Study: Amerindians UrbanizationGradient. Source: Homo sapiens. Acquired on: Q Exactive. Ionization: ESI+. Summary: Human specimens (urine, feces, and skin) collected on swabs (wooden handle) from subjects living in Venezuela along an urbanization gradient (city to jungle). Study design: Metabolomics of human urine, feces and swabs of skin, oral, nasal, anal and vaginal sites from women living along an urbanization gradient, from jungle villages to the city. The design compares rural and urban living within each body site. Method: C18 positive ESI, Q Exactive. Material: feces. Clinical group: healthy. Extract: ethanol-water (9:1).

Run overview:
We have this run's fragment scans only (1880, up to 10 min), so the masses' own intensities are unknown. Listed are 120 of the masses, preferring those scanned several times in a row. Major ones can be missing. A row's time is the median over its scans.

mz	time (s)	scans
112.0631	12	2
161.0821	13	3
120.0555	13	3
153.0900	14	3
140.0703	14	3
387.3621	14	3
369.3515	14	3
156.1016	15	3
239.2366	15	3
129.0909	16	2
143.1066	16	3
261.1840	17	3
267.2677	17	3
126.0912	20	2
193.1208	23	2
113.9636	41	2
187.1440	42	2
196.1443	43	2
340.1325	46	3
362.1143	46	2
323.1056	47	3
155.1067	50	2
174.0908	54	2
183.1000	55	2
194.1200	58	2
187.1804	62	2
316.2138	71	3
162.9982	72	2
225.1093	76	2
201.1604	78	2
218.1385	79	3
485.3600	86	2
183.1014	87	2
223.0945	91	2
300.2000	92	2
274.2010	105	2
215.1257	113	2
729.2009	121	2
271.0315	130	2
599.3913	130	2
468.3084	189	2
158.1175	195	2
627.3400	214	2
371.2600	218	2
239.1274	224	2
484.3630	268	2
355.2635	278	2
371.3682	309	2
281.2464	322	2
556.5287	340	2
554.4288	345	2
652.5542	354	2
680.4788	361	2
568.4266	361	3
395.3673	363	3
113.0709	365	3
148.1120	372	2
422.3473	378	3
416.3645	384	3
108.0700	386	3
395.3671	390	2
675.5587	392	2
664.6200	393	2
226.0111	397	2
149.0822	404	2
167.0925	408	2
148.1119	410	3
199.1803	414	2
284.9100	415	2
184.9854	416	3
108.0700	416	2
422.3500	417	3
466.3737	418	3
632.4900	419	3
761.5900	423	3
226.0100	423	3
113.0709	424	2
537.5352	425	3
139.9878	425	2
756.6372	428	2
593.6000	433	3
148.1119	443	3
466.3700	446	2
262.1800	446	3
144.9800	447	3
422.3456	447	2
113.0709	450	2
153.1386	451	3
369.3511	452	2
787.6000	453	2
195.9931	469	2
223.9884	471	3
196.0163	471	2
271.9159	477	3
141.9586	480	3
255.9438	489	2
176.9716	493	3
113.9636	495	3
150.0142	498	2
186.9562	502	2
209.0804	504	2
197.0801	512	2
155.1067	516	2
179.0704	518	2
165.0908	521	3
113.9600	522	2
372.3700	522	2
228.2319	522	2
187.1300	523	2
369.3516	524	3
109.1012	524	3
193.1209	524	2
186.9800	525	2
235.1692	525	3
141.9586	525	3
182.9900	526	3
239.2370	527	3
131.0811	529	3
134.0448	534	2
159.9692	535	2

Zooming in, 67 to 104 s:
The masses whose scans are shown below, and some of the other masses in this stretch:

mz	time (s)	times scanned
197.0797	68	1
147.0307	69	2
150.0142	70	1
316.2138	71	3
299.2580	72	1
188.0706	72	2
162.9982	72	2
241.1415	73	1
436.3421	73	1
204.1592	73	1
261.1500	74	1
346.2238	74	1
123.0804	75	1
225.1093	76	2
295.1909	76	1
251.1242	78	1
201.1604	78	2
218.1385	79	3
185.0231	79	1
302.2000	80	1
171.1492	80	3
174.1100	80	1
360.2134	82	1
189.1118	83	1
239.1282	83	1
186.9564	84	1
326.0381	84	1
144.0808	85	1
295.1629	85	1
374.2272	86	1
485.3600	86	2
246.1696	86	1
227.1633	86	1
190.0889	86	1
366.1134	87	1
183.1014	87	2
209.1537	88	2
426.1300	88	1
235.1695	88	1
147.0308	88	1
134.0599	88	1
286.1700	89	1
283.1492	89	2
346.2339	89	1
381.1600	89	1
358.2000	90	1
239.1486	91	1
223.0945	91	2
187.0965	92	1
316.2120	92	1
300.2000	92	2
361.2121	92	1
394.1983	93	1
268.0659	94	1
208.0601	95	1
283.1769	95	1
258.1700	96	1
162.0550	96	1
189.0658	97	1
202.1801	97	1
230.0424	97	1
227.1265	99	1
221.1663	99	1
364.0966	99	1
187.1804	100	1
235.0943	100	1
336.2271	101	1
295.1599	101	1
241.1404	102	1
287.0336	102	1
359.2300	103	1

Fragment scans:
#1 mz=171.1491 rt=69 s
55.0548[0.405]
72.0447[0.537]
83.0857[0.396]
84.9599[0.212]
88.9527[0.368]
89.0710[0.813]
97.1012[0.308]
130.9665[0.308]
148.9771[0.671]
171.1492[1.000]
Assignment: Likely formula C9H18N2O ([M+H]+, ion C9H19N2O+).
Fragment ions:
- 55.0548: C4H7+
- 72.0447: C3H6NO+ loss of C6H13N
- 83.0857: C6H11+ loss of C3H8N2O
- 89.0710: C3H9N2O+ loss of C6H10
- 97.1012: C7H13+ loss of C2H6N2O
- 171.1492: precursor
Possible structures for C9H18N2O [M+H]+ (probability):
- 3-Cyclohexyl-1,1-dimethylurea, CN(C)C(=O)NC1CCCCC1: 11%
- not listed: 89%

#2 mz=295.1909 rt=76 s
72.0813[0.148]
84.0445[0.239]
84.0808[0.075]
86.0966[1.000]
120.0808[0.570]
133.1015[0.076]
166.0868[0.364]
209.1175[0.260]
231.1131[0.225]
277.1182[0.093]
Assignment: By mass alone: 133.1015 C10H13+, 120.0808 C8H10N+, 86.0966 C5H12N+, 84.0808 C5H10N+, 84.0445 C4H6NO+, 72.0813 C4H10N+. Often a marker: 120.0808 (phenylalanine immonium), 86.0966 (leucine or isoleucine immonium), 84.0445 (glutamate or glutamine fragment); isomers are possible. No confident formula. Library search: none.

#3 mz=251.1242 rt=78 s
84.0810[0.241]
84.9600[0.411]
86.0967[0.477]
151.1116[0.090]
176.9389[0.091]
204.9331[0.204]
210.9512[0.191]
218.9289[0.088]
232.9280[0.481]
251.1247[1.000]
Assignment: By mass alone: 86.0967 C5H12N+, 84.0810 C5H10N+. Often a marker: 86.0967 (leucine or isoleucine immonium), 84.0810 (lysine or pipecolate immonium); isomers are possible. No confident formula. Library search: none.

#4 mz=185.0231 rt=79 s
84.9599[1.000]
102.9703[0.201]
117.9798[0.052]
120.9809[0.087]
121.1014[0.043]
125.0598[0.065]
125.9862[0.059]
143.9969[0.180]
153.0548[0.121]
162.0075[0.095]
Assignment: Reads as calcium adduct ion (CaC6H8N3Na+).

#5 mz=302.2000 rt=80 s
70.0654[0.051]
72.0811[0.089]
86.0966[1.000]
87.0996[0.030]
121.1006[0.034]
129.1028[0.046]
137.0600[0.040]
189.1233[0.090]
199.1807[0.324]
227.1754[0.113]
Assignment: By mass alone: 86.0966 C5H12N+, 72.0811 C4H10N+, 70.0654 C4H8N+. Often a marker: 86.0966 (leucine or isoleucine immonium); isomers are possible. No confident formula. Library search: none.

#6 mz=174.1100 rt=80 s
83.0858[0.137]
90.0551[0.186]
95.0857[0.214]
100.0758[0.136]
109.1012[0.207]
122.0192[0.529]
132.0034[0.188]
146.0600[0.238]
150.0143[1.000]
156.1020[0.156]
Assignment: By mass alone: 100.0758 C5H10NO+. No confident formula. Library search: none.

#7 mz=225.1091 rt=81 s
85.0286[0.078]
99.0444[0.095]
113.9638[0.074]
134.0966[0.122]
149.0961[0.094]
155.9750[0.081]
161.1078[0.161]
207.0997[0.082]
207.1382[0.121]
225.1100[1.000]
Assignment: Losses from the precursor: H2O to 207.0997. By mass alone: 99.0444 C5H7O2+, 85.0286 C4H5O2+. No confident formula. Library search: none.

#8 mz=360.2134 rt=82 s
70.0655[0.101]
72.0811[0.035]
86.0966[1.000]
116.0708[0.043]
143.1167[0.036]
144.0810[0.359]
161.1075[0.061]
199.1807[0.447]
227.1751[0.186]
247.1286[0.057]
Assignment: Likely formula C16H29N3O6 ([M+H]+, ion C16H30N3O6+).
Fragment ions:
- 70.0655: C4H8N+
- 86.0966: C5H12N+
- 116.0708: C5H10NO2+
- 144.0810: C10H10N+
- 161.1075: C10H13N2+
- 199.1807: C11H23N2O+
- 227.1751: C12H23N2O2+
- 247.1286: C10H19N2O5+
Possible structures for C16H29N3O6 [M+H]+ (probability):
- Ile-Ile-Asp, CCC(C)C(N)C(=O)NC(C(=O)NC(CC(=O)O)C(=O)O)C(C)CC: 11%
- Ile-Leu-Asp, CCC(C)C(N)C(=O)NC(CC(C)C)C(=O)NC(CC(=O)O)C(=O)O: 9%
- Leu-Ile-Asp, CCC(C)C(NC(=O)C(N)CC(C)C)C(=O)NC(CC(=O)O)C(=O)O: 8%
- Leu-Leu-Asp, CC(C)CC(N)C(=O)NC(CC(C)C)C(=O)NC(CC(=O)O)C(=O)O: 6%
- not listed: 66%

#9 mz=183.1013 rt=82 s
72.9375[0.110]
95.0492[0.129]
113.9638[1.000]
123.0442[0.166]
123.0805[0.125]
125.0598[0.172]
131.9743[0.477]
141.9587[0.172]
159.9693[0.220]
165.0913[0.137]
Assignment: Composition C10H15O3+; not identified further. Possibly formed in the source. Much of the strong signal is not assigned to this ion.

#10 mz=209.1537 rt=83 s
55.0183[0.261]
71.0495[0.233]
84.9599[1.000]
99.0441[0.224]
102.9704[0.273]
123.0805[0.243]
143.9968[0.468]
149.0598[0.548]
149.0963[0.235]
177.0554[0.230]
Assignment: Ion formula probably C13H21O2+.
Fragment ions:
- 55.0183: C3H3O+
- 71.0495: C4H7O+
- 99.0441: C5H7O2+
- 123.0805: C8H11O+ loss of C5H10O
- 149.0963: C10H13O+ loss of C3H8O

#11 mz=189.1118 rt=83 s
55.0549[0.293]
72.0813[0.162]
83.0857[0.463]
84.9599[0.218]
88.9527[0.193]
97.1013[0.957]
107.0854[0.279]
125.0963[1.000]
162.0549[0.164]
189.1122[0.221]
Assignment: Losses from the precursor: CH2O2 + H2O to 125.0963. By mass alone: 125.0963 C8H13O+, 97.1013 C7H13+, 83.0857 C6H11+, 72.0813 C4H10N+, 55.0549 C4H7+. No confident formula. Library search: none.

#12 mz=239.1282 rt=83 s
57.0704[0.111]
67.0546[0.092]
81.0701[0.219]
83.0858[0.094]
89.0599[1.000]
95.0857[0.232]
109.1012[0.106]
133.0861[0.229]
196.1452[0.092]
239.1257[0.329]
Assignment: Likely formula C13H18O4 ([M+H]+, ion C13H19O4+). This scan alone may not settle the call.
Fragment ions:
- 57.0704: C4H9+
- 67.0546: C5H7+
- 81.0701: C6H9+
- 83.0858: C6H11+
- 89.0599: C4H9O2+
- 95.0857: C7H11+
- 109.1012: C8H13+
- 133.0861: C6H13O3+
- 239.1257: precursor

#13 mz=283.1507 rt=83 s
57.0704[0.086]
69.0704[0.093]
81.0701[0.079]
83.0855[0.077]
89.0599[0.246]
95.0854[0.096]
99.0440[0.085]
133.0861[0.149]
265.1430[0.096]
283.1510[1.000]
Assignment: By mass alone: 133.0861 C6H13O3+, 95.0854 C7H11+, 89.0599 C4H9O2+, 83.0855 C6H11+, 81.0701 C6H9+, 69.0704 C5H9+, 57.0704 C4H9+. Often a marker: 133.0861 (polyethylene glycol unit), 89.0599 (polyethylene glycol unit); isomers are possible. No confident formula. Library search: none.

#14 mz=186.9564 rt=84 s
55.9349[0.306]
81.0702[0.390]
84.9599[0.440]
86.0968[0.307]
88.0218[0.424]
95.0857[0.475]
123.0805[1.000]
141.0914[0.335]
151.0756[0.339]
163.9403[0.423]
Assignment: Likely inorganic or metal-containing ion.

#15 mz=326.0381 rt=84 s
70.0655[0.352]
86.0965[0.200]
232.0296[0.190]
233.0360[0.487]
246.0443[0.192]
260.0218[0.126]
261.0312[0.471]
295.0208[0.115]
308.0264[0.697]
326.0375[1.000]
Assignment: [M+H]+ of C11H11N5O3S2, probably Urothion, CSc1c(C(O)CO)sc2nc3nc(N)[nH]c(=O)c3nc12. Likely class: Pteridines and derivatives.
Fragment ions:
- 70.0655: C4H8N+
- 232.0296: C9H6N5OS+ loss of C2H6O2S
- 233.0360: C9H7N5OS+•
- 246.0443: C10H8N5OS+ loss of CH4O2S
- 261.0312: C10H7N5O2S+•
- 295.0208: C10H9N5O2S2+•
- 308.0264: C11H10N5O2S2+ loss of H2O
- 326.0375: precursor
Possible structures for C11H11N5O3S2 [M+H]+ (probability):
- Urothion, CSc1c(C(O)CO)sc2nc3nc(N)[nH]c(=O)c3nc12: 75%
- not listed: 25%

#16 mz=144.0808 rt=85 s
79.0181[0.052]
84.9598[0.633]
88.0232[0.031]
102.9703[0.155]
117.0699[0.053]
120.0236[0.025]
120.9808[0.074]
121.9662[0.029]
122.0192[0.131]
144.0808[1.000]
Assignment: Ion formula probably C10H10N+.

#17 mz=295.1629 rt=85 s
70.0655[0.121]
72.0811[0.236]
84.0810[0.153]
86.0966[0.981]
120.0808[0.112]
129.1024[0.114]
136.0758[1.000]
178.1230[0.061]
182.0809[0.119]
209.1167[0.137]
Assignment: [M+H]+ of C15H22N2O4: H-Leu-Tyr-OH, CC(C)CC(N)C(=O)NC(Cc1ccc(O)cc1)C(=O)O, or an isomer much like it. Likely class: Carboxylic acids and derivatives.
Fragment ions:
- 70.0655: C4H8N+
- 72.0811: C4H10N+
- 84.0810: C5H10N+
- 86.0966: C5H12N+
- 120.0808: C8H10N+
- 129.1024: C6H13N2O+
- 136.0758: C8H10NO+
- 178.1230: C11H16NO+
- 182.0809: C9H12NO3+
- 209.1167: C12H17O3+ loss of C3H6N2O
Possible structures for C15H22N2O4 [M+H]+ (probability):
- H-Leu-Tyr-OH, CC(C)CC(N)C(=O)NC(Cc1ccc(O)cc1)C(=O)O: 45%
- Ile-Tyr, CCC(C)C(N)C(=O)NC(Cc1ccc(O)cc1)C(=O)O: 7%
- not listed: 48%

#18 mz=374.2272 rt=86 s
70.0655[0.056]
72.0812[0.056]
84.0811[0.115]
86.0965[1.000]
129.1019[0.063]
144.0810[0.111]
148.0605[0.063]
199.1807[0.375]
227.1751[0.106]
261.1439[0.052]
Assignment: [M+H]+ of C17H31N3O6; a weak lead is Ile-Ile-Glu, CCC(C)C(N)C(=O)NC(C(=O)NC(CCC(=O)O)C(=O)O)C(C)CC or something close to it.
Fragment ions:
- 70.0655: C4H8N+
- 72.0812: C4H10N+
- 84.0811: C5H10N+
- 86.0965: C5H12N+
- 129.1019: C6H13N2O+
- 144.0810: C10H10N+
- 148.0605: C5H10NO4+
- 199.1807: C11H23N2O+
- 227.1751: C12H23N2O2+
- 261.1439: C11H21N2O5+
Possible structures for C17H31N3O6 [M+H]+ (probability):
- Ile-Ile-Glu, CCC(C)C(N)C(=O)NC(C(=O)NC(CCC(=O)O)C(=O)O)C(C)CC: 16%
- Leu-Leu-Glu, CC(C)CC(N)C(=O)NC(CC(C)C)C(=O)NC(CCC(=O)O)C(=O)O: 10%
- Ile-Leu-Glu, CCC(C)C(N)C(=O)NC(CC(C)C)C(=O)NC(CCC(=O)O)C(=O)O: 7%
- Leu-Ile-Glu, CCC(C)C(NC(=O)C(N)CC(C)C)C(=O)NC(CCC(=O)O)C(=O)O: 5%
- not listed: 62%

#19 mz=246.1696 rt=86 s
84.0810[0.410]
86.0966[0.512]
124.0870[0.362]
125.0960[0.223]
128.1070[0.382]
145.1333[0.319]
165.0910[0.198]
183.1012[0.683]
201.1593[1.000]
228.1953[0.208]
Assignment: Composition C12H24NO4+; not identified further. This scan alone may not settle the call.
Fragment ions:
- 125.0960: C8H13O+
- 165.0910: C10H13O2+
- 183.1012: C10H15O3+

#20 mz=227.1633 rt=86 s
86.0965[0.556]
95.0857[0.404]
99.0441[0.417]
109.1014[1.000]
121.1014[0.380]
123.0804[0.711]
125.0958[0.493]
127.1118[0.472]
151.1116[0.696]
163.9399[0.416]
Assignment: By mass alone: 127.1118 C8H15O+, 121.1014 C9H13+, 109.1014 C8H13+, 99.0441 C5H7O2+, 95.0857 C7H11+. No confident formula. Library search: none.

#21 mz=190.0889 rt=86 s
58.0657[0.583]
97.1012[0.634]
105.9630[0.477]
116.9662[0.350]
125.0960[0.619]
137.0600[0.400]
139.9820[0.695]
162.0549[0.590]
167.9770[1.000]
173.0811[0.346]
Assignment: Ion formula probably C8H16NO2S+. This spectrum alone may not be enough to confirm it. Much of the strong signal is not assigned to this ion.

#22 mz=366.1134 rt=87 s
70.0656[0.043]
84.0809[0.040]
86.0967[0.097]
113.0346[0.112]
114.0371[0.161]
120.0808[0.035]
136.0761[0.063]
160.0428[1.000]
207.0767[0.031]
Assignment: Likely formula C16H19N3O5S ([M+H]+, ion C16H20N3O5S+). Likely class: Peptidomimetics.
Fragment ions:
- 70.0656: C4H8N+
- 86.0967: C5H12N+
- 113.0346: C4H5N2O2+
- 114.0371: C5H8NS+
- 136.0761: C8H10NO+
- 160.0428: C6H10NO2S+
Possible structures for C16H19N3O5S [M+H]+ (probability):
- amoxicillin diketopiperazine, CC1(C)SC(C2NC(=O)C(c3ccc(O)cc3)NC2=O)NC1C(=O)O: 18%
- not listed: 82%

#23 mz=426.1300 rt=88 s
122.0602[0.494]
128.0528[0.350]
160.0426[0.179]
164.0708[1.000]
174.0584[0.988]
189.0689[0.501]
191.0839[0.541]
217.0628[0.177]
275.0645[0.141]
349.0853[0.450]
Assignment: Likely formula C18H23N3O7S ([M+H]+, ion C18H24N3O7S+). Likely class: Carboxylic acids and derivatives.
Fragment ions:
- 122.0602: C7H8NO+
- 128.0528: C6H10NS+
- 160.0426: C6H10NO2S+
- 164.0708: C9H10NO2+
- 174.0584: C7H12NO2S+
- 189.0689: C7H13N2O2S+
- 275.0645: C17H11N2S+
- 349.0853: C16H17N2O5S+ loss of C2H7NO2
Possible structures for C18H23N3O7S [M+H]+ (probability):
- CC(=O)NC(C(=O)NC(C(=O)O)C1NC(C(=O)O)C(C)(C)S1)c1ccc(O)cc1 (in silico): 9%
- CC(=O)NC(C(=O)NC(C=NC(C(=O)O)C(C)(C)S)C(=O)O)c1ccc(O)cc1 (in silico): 4%
- not listed: 87%

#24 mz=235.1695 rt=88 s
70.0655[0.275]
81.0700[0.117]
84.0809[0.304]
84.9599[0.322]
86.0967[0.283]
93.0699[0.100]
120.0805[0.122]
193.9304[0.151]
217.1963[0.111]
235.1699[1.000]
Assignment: By mass alone: 93.0699 C7H9+, 86.0967 C5H12N+, 84.0809 C5H10N+, 81.0700 C6H9+, 70.0655 C4H8N+. Often a marker: 86.0967 (leucine or isoleucine immonium), 84.0809 (lysine or pipecolate immonium), 70.0655 (proline immonium); isomers are possible. No confident formula. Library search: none.

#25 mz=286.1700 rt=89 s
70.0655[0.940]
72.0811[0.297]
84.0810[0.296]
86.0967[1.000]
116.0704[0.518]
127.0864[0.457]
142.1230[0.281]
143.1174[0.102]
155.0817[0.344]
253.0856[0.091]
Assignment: By mass alone: 142.1230 C8H16NO+, 86.0967 C5H12N+, 84.0810 C5H10N+, 72.0811 C4H10N+, 70.0655 C4H8N+. Often a marker: 86.0967 (leucine or isoleucine immonium), 84.0810 (lysine or pipecolate immonium), 70.0655 (proline immonium); isomers are possible. No confident formula. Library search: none.

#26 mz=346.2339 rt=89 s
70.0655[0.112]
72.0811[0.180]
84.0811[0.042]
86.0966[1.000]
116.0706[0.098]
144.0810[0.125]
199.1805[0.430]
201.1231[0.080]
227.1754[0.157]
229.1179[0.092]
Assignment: Likely formula C16H31N3O5 ([M+H]+, ion C16H32N3O5+). Likely class: Polypeptides.
Fragment ions:
- 70.0655: C4H8N+
- 72.0811: C4H10N+
- 84.0811: C5H10N+
- 86.0966: C5H12N+
- 116.0706: C5H10NO2+
- 144.0810: C10H10N+
- 199.1805: C11H23N2O+
- 201.1231: C9H17N2O3+
- 227.1754: C12H23N2O2+
- 229.1179: C10H17N2O4+

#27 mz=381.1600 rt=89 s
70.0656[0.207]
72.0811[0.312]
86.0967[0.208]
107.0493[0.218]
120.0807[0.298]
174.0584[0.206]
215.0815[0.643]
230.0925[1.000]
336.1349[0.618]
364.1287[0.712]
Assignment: By mass alone: 120.0807 C8H10N+, 107.0493 C7H7O+, 86.0967 C5H12N+, 72.0811 C4H10N+, 70.0656 C4H8N+. Often a marker: 120.0807 (phenylalanine immonium), 86.0967 (leucine or isoleucine immonium), 70.0656 (proline immonium); isomers are possible. No confident formula. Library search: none.

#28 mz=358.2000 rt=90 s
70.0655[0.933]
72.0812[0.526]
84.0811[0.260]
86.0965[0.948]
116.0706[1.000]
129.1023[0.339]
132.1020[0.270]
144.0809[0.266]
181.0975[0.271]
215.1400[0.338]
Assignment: By mass alone: 144.0809 C10H10N+, 132.1020 C6H14NO2+, 129.1023 C6H13N2O+, 116.0706 C5H10NO2+, 86.0965 C5H12N+, 84.0811 C5H10N+, 72.0812 C4H10N+, 70.0655 C4H8N+. Often a marker: 86.0965 (leucine or isoleucine immonium), 84.0811 (lysine or pipecolate immonium), 70.0655 (proline immonium); isomers are possible. No confident formula. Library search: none.

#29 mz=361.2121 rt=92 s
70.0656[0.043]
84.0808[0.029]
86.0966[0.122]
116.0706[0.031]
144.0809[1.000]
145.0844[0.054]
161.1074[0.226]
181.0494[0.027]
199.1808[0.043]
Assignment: Likely formula C20H28N2O4 ([M+H]+, ion C20H29N2O4+).
Fragment ions:
- 70.0656: C4H8N+
- 86.0966: C5H12N+
- 144.0809: C10H10N+
- 161.1074: C10H13N2+
- 199.1808: C11H23N2O+
Possible structures for C20H28N2O4 [M+H]+ (probability):
- O=C(CCCCCCCC(O)C(=O)O)NCCc1c[nH]c2ccccc12 (in silico): 14%
- O=C(O)CCCCCCC(O)CC(=O)NCCc1c[nH]c2ccccc12 (in silico): 5%
- not listed: 81%

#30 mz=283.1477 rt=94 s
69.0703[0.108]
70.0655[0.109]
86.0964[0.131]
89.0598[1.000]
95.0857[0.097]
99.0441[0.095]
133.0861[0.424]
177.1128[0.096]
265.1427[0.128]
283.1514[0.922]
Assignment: By mass alone: 99.0441 C5H7O2+, 95.0857 C7H11+, 89.0598 C4H9O2+, 86.0964 C5H12N+, 70.0655 C4H8N+, 69.0703 C5H9+. Often a marker: 89.0598 (polyethylene glycol unit); isomers are possible. No confident formula. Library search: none.

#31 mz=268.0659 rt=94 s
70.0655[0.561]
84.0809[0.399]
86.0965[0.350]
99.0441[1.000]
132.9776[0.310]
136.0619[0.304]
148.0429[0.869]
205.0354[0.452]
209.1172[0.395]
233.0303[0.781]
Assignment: By mass alone: 136.0619 C5H6N5+, 70.0655 C4H8N+. Often a marker: 136.0619 (protonated adenine), 70.0655 (proline immonium); isomers are possible. No confident formula. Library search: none.

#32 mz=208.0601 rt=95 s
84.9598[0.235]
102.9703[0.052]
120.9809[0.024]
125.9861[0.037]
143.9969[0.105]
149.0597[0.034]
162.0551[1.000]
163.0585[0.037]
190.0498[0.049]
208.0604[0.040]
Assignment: Likely formula C10H9NO4 ([M+H]+, ion C10H10NO4+).
Fragment ions:
- 162.0551: C9H8NO2+ loss of CH2O2
- 190.0498: C10H8NO3+ loss of H2O
- 208.0604: precursor

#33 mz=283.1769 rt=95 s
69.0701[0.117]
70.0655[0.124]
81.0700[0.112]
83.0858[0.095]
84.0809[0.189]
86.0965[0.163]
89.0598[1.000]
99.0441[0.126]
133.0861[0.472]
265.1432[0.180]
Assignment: By mass alone: 133.0861 C6H13O3+, 89.0598 C4H9O2+, 86.0965 C5H12N+, 84.0809 C5H10N+, 83.0858 C6H11+, 81.0700 C6H9+, 70.0655 C4H8N+, 69.0701 C5H9+. Often a marker: 133.0861 (polyethylene glycol unit), 89.0598 (polyethylene glycol unit), 86.0965 (leucine or isoleucine immonium); isomers are possible. Tentative formulas, best first: C13H23N4O3+, score 0.21. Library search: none.

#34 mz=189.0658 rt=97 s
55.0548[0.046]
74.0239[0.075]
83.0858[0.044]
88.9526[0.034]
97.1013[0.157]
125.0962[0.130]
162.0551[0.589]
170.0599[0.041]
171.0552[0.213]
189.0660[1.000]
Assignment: Likely formula C10H8N2O2 ([M+H]+, ion C10H9N2O2+).
Fragment ions:
- 74.0239: C2H4NO2+
- 162.0551: C9H8NO2+ loss of HCN
- 171.0552: C10H7N2O+ loss of H2O
- 189.0660: precursor
Possible structures (probability):
- Caroxazone, NC(=O)CN1Cc2ccccc2OC1=O as [M+H-H2O]+: 15%
- Nc1ccc2c(c1N)C(=O)C=CC2=O as [M+H]+ (in silico): 4%
- not listed: 81%

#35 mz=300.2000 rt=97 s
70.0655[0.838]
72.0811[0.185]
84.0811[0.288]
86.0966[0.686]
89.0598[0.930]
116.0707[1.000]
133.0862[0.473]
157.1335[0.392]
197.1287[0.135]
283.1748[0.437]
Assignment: Composition C12H30NO7+; not identified further. Likely class: Organooxygen compounds.
Fragment ions:
- 89.0598: C4H9O2+
- 133.0862: C6H13O3+
- 283.1748: C12H27O7+ loss of NH3

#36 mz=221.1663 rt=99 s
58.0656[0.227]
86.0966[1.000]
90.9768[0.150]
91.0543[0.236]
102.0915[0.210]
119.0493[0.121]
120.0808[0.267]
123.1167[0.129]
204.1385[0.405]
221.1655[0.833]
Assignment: Likely formula C13H20N2O ([M+H]+, ion C13H21N2O+). Likely class: Benzene and substituted derivatives.
Fragment ions:
- 58.0656: C3H8N+
- 86.0966: C5H12N+
- 91.0543: C7H7+
- 102.0915: C5H12NO+
- 119.0493: C8H7O+
- 120.0808: C8H10N+
- 123.1167: C9H15+ loss of C4H6N2O
- 204.1385: C13H18NO+ loss of NH3
- 221.1655: precursor
Possible structures for C13H20N2O [M+H]+ (probability):
- N-(5-aminopentyl)-2-phenylacetamide, NCCCCCNC(=O)Cc1ccccc1 (in silico): 22%
- not listed: 78%

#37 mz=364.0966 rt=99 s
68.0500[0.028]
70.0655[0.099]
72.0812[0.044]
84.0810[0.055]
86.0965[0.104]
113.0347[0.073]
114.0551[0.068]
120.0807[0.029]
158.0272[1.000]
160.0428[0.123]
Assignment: [M+H]+ of C16H17N3O5S. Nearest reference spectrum cefadroxil, CC1=C(C(=O)O)N2C(=O)C(NC(=O)C(N)c3ccc(O)cc3)C2SC1; the fit is partial, so an isomer is as likely. Class: Organoheterocyclic compounds / Lactams.
Fragment ions:
- 68.0500: C4H6N+
- 113.0347: C4H5N2O2+
- 114.0551: C5H8NO2+
- 158.0272: C6H8NO2S+
- 160.0428: C6H10NO2S+

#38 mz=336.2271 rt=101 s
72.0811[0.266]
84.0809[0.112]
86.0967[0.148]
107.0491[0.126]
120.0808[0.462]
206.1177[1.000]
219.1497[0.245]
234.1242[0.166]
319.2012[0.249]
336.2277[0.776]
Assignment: Likely formula C18H29N3O3 ([M+H]+, ion C18H30N3O3+).
Fragment ions:
- 72.0811: C4H10N+
- 84.0809: C5H10N+
- 86.0967: C5H12N+
- 107.0491: C7H7O+
- 120.0808: C8H10N+
- 206.1177: C12H16NO2+
- 219.1497: C13H19N2O+
- 234.1242: C12H16N3O2+
- 319.2012: C18H27N2O3+ loss of NH3
- 336.2277: precursor
Possible structures for C18H29N3O3 [M+H]+ (probability):
- CC(=O)NCCCCNCCCNC(=O)CCc1ccc(O)cc1 (in silico): 15%
- CC(=O)NCCCNCCCCNC(=O)CCc1ccc(O)cc1 (in silico): 3%
- not listed: 82%

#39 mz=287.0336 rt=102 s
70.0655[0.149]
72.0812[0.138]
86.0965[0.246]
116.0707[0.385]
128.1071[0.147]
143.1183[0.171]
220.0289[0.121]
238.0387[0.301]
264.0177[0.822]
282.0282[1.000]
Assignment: By mass alone: 86.0965 C5H12N+, 72.0812 C4H10N+, 70.0655 C4H8N+. Often a marker: 86.0965 (leucine or isoleucine immonium); isomers are possible. No confident formula. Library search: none.

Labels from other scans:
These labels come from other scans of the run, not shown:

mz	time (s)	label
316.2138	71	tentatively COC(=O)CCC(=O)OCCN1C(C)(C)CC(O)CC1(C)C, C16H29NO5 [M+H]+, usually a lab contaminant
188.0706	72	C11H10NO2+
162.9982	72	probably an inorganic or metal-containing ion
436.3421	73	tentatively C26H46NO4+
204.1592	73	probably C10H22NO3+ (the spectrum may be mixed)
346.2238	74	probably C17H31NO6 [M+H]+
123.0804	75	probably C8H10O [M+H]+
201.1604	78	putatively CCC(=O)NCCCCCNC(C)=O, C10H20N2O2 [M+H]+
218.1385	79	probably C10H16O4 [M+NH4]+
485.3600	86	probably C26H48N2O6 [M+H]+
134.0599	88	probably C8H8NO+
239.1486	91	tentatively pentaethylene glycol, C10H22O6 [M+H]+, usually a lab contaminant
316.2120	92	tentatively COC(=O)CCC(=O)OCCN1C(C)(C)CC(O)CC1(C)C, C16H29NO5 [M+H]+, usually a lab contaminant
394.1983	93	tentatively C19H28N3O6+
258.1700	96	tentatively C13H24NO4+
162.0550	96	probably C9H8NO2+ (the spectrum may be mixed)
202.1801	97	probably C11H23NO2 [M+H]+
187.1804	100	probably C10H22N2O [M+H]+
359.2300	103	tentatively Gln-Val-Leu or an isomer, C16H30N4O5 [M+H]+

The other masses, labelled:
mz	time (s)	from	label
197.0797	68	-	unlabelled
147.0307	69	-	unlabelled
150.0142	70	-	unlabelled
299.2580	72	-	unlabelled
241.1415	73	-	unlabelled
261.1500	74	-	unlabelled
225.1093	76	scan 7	unlabelled
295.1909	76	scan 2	unlabelled
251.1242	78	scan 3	unlabelled
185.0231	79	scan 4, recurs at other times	probably a calcium adduct ion (perhaps background, or a peak's tail)
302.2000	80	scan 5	unlabelled
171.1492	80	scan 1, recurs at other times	probably C9H18N2O [M+H]+ (perhaps background, or a peak's tail)
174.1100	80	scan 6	unlabelled
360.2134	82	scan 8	probably C16H29N3O6 [M+H]+
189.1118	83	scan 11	unlabelled
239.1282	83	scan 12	probably C13H18O4 [M+H]+
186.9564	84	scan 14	probably an inorganic or metal-containing ion
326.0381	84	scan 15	likely Urothion, C11H11N5O3S2 [M+H]+
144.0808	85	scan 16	tentatively C10H10N+
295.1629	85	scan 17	H-Leu-Tyr-OH or an isomer, C15H22N2O4 [M+H]+
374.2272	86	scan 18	tentatively Ile-Ile-Glu or an isomer, C17H31N3O6 [M+H]+
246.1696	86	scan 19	probably C12H24NO4+
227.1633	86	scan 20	unlabelled
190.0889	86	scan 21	tentatively C8H16NO2S+ (the spectrum may be mixed)
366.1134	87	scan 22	probably C16H19N3O5S [M+H]+
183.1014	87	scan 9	probably C10H15O3+ (the spectrum may be mixed)
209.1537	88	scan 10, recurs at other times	tentatively C13H21O2+ (perhaps background, or a peak's tail)
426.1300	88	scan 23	probably C18H23N3O7S [M+H]+
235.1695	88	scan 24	unlabelled
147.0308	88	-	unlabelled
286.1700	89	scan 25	unlabelled
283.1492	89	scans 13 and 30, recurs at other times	unlabelled (perhaps background, or a peak's tail)
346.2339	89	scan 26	probably C16H31N3O5 [M+H]+
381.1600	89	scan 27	unlabelled
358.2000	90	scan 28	unlabelled
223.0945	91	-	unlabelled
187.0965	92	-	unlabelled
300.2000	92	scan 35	C12H30NO7+
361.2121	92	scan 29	probably C20H28N2O4 [M+H]+
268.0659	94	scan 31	unlabelled
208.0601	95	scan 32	probably C10H9NO4 [M+H]+
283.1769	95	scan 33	unlabelled
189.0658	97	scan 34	probably C10H8N2O2 [M+H]+
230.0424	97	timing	probably [M+Na]+ of the molecule that gives 208.0601 (C10H9NO4)
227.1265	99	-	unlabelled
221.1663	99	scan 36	probably C13H20N2O [M+H]+
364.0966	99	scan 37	tentatively cefadroxil or an isomer, C16H17N3O5S [M+H]+
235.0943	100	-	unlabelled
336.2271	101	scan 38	probably C18H29N3O3 [M+H]+
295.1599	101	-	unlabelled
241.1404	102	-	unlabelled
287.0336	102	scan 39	unlabelled

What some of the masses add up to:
- At 95 s, 2 masses probably come from one molecule, C10H9NO4: 208.0601 [M+H]+ and 230.0424 [M+Na]+.